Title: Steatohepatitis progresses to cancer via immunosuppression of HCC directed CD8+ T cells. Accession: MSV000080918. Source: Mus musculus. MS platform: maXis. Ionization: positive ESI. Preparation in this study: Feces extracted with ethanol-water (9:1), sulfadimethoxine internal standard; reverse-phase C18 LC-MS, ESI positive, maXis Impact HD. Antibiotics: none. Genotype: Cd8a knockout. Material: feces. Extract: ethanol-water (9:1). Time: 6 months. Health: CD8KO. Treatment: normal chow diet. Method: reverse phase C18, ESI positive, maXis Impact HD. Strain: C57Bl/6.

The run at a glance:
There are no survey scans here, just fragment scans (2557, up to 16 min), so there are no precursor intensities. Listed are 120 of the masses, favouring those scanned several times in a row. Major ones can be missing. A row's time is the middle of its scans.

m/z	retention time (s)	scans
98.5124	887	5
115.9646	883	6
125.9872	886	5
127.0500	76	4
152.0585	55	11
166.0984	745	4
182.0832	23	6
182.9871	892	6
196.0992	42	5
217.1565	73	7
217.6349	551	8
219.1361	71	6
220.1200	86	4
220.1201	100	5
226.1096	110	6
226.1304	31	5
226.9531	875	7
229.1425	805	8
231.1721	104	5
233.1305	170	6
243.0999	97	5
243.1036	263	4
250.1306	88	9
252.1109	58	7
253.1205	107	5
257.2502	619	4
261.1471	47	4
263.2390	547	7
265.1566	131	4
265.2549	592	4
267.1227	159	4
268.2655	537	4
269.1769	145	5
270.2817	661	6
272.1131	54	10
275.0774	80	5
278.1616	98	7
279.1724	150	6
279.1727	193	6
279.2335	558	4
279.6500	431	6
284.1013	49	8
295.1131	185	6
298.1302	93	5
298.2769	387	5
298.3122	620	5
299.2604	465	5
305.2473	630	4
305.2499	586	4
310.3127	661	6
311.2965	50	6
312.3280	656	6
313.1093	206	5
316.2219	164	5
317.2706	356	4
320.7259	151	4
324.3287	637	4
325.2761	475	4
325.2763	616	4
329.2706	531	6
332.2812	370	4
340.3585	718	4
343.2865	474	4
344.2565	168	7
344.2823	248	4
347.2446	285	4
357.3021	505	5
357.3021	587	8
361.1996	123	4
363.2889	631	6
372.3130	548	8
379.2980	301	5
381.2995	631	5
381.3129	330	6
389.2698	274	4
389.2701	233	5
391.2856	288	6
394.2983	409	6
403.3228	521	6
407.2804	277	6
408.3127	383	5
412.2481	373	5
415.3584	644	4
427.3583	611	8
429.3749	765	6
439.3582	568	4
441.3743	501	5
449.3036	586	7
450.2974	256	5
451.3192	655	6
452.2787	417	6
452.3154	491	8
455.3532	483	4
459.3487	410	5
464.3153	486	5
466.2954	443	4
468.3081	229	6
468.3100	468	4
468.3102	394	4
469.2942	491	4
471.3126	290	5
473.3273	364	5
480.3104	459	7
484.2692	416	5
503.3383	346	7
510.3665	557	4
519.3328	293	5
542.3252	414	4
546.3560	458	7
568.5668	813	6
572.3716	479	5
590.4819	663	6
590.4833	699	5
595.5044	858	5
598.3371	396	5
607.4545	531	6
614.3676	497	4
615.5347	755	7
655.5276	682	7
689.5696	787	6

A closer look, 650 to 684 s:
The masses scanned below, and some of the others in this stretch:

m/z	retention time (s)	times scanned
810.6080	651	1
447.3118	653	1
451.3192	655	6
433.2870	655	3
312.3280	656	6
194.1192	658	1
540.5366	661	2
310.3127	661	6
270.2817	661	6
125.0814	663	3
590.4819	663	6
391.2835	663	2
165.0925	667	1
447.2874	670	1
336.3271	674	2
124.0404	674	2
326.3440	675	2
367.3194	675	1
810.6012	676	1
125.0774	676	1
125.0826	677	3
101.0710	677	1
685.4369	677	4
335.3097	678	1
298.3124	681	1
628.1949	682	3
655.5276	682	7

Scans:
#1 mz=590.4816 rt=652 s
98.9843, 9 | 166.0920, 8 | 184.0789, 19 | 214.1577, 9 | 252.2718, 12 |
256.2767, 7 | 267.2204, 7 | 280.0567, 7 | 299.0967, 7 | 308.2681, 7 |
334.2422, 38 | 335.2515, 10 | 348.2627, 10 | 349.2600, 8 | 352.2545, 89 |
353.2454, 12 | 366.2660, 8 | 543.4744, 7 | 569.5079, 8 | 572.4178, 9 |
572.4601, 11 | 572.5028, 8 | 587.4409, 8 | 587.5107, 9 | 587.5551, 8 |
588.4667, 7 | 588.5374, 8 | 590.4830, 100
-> Tentative composition C33H68NO5S+. This scan alone may not settle the call. Estimated probability 0.79.
Structure candidates for C33H67NO5S [M+H]+, most likely first:
  2-(hexadecanoylamino)-3-hydroxyheptadecane-1-sulfonic acid, CCCCCCCCCCCCCCCC(=O)NC(CS(=O)(=O)O)C(O)CCCCCCCCCCCCCC: 14%
  not listed: 86%

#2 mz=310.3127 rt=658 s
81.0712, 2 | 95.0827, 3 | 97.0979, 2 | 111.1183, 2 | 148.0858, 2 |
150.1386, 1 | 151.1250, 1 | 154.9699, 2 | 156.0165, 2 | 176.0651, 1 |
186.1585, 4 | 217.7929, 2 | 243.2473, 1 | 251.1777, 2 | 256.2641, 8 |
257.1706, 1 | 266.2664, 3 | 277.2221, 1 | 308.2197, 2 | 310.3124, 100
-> Tentative composition C20H40NO+. This scan alone may not settle the call.

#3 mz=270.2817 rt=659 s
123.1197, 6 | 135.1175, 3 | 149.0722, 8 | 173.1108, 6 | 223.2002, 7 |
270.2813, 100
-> Tentative composition C17H36NO+. This scan alone may not settle the call.

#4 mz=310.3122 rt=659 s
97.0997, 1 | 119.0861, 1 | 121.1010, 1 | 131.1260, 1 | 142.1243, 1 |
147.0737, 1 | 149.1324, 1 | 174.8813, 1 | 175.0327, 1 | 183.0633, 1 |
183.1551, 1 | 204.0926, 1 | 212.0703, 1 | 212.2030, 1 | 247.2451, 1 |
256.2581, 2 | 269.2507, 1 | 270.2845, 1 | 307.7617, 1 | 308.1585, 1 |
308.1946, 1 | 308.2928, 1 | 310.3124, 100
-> Tentative composition C20H40NO+. This scan alone may not settle the call.

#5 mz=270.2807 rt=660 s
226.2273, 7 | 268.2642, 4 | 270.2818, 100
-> Tentative composition C17H36NO+. This scan alone may not settle the call.

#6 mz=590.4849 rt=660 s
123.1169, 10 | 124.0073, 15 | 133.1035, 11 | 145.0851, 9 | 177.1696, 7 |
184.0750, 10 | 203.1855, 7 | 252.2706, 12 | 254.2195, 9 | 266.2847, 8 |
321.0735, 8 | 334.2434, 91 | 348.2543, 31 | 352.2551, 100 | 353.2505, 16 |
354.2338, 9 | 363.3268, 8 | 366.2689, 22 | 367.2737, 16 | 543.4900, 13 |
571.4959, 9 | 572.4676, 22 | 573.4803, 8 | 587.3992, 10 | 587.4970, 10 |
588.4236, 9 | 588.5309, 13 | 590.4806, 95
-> C33H68NO5S+; most likely C33H67NO5S as [M+H]+. No structure assigned. This scan alone may not settle the call. Estimated probability 0.76.
Structure candidates for C33H67NO5S [M+H]+, most likely first:
  2-(hexadecanoylamino)-3-hydroxyheptadecane-1-sulfonic acid, CCCCCCCCCCCCCCCC(=O)NC(CS(=O)(=O)O)C(O)CCCCCCCCCCCCCC: 28%
  3-hydroxy-2-(pentadecanoylamino)octadecane-1-sulfonic acid, CCCCCCCCCCCCCCCC(O)C(CS(=O)(=O)O)NC(=O)CCCCCCCCCCCCCC: 4%
  not listed: 68%

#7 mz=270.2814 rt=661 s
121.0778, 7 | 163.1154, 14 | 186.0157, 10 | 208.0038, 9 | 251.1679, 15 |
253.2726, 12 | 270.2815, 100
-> Tentative composition C17H36NO+. This scan alone may not settle the call.

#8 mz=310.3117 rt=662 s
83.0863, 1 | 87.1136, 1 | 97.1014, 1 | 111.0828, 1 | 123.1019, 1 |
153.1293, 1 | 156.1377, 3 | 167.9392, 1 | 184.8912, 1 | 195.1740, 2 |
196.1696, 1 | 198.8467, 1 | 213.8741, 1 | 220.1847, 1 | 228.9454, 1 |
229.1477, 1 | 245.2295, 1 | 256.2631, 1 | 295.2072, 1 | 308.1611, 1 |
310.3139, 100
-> Fragments: 256.2631 C16H34NO+, 195.1740 C13H23O+, 156.1377 C9H18NO+, 83.0863 C6H11+. C20H40NO+; most likely C20H39NO as [M+H]+. No structure assigned.

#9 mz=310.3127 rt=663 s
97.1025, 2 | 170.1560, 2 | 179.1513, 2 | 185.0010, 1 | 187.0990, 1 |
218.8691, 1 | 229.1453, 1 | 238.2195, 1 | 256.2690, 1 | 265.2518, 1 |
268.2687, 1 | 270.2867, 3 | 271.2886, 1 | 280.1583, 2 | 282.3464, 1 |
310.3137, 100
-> Tentative composition C20H40NO+. This scan alone may not settle the call.

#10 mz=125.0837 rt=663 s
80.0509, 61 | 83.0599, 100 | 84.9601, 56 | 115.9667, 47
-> Tentative composition C5H9N4+. This scan alone may not settle the call.

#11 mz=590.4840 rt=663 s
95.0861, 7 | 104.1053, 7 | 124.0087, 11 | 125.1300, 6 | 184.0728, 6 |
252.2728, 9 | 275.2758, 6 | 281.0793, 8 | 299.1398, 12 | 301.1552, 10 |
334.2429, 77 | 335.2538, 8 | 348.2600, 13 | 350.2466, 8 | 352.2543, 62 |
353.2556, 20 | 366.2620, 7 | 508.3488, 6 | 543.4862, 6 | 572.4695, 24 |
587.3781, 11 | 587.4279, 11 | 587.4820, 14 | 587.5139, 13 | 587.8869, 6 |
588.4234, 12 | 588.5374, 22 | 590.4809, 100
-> C33H68NO5S+; most likely C33H67NO5S as [M+H]+. No structure assigned. This scan alone may not settle the call. Estimated probability 0.76.
Structure candidates for C33H67NO5S [M+H]+, most likely first:
  2-(hexadecanoylamino)-3-hydroxyheptadecane-1-sulfonic acid, CCCCCCCCCCCCCCCC(=O)NC(CS(=O)(=O)O)C(O)CCCCCCCCCCCCCC: 28%
  3-hydroxy-2-(pentadecanoylamino)octadecane-1-sulfonic acid, CCCCCCCCCCCCCCCC(O)C(CS(=O)(=O)O)NC(=O)CCCCCCCCCCCCCC: 4%
  not listed: 68%

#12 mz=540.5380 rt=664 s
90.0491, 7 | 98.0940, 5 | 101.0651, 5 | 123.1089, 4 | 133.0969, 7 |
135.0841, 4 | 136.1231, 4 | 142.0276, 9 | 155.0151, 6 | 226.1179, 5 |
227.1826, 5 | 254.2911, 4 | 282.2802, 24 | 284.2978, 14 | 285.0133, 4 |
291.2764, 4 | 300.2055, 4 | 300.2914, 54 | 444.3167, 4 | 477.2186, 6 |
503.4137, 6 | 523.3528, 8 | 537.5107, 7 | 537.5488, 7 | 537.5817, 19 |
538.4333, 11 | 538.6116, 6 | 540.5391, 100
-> The ion is C34H70NO3+. This scan alone may not settle the call.

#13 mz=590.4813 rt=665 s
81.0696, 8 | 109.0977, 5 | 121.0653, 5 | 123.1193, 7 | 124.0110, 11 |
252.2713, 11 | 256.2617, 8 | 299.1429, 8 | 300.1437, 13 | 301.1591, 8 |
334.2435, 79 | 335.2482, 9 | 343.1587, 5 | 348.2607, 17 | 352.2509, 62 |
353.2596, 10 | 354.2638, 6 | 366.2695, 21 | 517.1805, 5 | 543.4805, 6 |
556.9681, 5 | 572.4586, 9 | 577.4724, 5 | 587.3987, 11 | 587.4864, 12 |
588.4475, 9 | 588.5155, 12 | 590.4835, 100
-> Fragment formulas: 366.2695 C18H40NO4S+, 352.2509 C17H38NO4S+, 334.2435 C17H36NO3S+. C33H68NO5S+; most likely C33H67NO5S as [M+H]+. No structure assigned. Estimated probability 0.80. Likely class: Fatty Acyls.
Structure candidates for C33H67NO5S [M+H]+, most likely first:
  2-(hexadecanoylamino)-3-hydroxyheptadecane-1-sulfonic acid, CCCCCCCCCCCCCCCC(=O)NC(CS(=O)(=O)O)C(O)CCCCCCCCCCCCCC: 38%
  3-hydroxy-2-(pentadecanoylamino)octadecane-1-sulfonic acid, CCCCCCCCCCCCCCCC(O)C(CS(=O)(=O)O)NC(=O)CCCCCCCCCCCCCC: 8%
  not listed: 54%

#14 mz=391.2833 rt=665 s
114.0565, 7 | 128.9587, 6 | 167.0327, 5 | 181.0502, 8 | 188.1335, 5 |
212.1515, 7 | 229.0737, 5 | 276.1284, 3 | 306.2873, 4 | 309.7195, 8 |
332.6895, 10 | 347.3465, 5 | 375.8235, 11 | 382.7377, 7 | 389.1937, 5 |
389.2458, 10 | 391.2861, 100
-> Tentative composition C22H40NaO4+. This ion alone may not settle the call.

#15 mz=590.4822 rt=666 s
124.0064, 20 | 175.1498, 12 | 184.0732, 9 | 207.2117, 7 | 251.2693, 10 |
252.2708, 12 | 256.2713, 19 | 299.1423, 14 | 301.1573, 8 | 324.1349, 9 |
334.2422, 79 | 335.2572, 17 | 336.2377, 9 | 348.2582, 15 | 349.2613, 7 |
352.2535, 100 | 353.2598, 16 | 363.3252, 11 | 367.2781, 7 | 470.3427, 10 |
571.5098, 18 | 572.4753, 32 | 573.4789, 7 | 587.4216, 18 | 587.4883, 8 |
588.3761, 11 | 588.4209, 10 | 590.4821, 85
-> Assigned product ions: 352.2535 C17H38NO4S+, 334.2422 C17H36NO3S+. C33H68NO5S+; most likely C33H67NO5S as [M+H]+. No structure assigned. Estimated probability 0.81. Likely class: Fatty Acyls.
Structure candidates for C33H67NO5S [M+H]+, most likely first:
  2-(hexadecanoylamino)-3-hydroxyheptadecane-1-sulfonic acid, CCCCCCCCCCCCCCCC(=O)NC(CS(=O)(=O)O)C(O)CCCCCCCCCCCCCC: 38%
  3-hydroxy-2-(pentadecanoylamino)octadecane-1-sulfonic acid, CCCCCCCCCCCCCCCC(O)C(CS(=O)(=O)O)NC(=O)CCCCCCCCCCCCCC: 5%
  not listed: 57%

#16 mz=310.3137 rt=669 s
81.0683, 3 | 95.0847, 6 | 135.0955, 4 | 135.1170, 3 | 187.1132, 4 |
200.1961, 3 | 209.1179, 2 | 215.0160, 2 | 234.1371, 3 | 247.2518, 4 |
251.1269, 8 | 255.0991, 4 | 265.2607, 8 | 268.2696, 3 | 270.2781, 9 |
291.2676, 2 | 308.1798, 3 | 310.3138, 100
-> Tentative composition C20H40NO+. This scan alone may not settle the call.

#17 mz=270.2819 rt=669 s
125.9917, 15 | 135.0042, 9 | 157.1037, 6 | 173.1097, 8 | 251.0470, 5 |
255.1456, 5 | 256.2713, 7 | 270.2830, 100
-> Tentative composition C17H36NO+. This scan alone may not settle the call.

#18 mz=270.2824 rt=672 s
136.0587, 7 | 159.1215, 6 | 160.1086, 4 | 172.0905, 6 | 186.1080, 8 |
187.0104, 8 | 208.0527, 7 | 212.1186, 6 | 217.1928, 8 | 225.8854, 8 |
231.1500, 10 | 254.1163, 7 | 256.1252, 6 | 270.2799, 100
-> Tentative composition C17H36NO+. This scan alone may not settle the call.

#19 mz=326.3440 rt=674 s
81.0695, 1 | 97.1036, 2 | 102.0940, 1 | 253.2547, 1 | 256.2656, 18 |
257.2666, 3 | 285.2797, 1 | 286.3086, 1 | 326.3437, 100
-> Tentatively amylamine-C16:0, CCCCCCCCCCCCCCCC(=O)NCCCCC or a related isomer (C21H43NO, [M+H]+). This scan alone may not settle the call. Estimated probability 0.54.
Structure candidates for C21H43NO [M+H]+, most likely first:
  amylamine-C16:0, CCCCCCCCCCCCCCCC(=O)NCCCCC: 11%
  N-pentan-3-ylhexadecanamide, CCCCCCCCCCCCCCCC(=O)NC(CC)CC: 5%
  not listed: 84%

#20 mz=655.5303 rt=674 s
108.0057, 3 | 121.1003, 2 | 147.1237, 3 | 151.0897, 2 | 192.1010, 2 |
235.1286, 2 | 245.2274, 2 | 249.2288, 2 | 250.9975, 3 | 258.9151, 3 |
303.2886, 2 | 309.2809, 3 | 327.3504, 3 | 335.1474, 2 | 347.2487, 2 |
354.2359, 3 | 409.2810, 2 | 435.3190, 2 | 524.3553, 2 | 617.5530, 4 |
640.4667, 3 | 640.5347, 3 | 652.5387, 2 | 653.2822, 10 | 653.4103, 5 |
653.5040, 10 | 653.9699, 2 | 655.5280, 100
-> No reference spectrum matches. No confident formula. Fragments with one fitting formula: 147.1237 C5H15N4O+.

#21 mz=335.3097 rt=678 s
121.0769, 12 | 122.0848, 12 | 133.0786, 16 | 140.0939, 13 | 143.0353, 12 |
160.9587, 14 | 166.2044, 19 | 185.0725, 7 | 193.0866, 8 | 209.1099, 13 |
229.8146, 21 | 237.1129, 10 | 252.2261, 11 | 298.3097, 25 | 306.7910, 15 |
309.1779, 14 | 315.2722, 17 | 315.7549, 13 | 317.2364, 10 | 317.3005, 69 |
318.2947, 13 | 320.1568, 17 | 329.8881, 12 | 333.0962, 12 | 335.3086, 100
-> Tentative composition C21H39N2O+. This scan alone may not settle the call.

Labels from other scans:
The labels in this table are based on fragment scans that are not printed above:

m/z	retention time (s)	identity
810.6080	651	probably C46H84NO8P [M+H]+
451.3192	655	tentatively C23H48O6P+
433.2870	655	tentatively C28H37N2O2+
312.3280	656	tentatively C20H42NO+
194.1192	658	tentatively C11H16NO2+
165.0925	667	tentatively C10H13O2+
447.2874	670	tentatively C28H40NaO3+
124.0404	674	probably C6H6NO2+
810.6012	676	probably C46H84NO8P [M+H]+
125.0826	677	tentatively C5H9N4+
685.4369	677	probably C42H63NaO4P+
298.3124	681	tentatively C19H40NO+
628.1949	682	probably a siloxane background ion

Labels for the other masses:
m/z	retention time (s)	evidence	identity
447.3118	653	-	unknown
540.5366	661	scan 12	probably C34H70NO3+
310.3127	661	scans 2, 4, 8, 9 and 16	probably C20H39NO [M+H]+
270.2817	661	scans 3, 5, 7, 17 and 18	tentatively C17H36NO+
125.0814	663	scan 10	tentatively C5H9N4+
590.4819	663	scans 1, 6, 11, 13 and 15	probably C33H67NO5S [M+H]+
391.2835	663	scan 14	tentatively C22H40NaO4+
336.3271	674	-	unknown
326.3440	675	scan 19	tentatively amylamine-C16:0 or an isomer, C21H43NO [M+H]+, usually a lab contaminant
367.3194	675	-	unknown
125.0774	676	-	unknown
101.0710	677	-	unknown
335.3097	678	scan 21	tentatively C21H39N2O+
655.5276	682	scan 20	unknown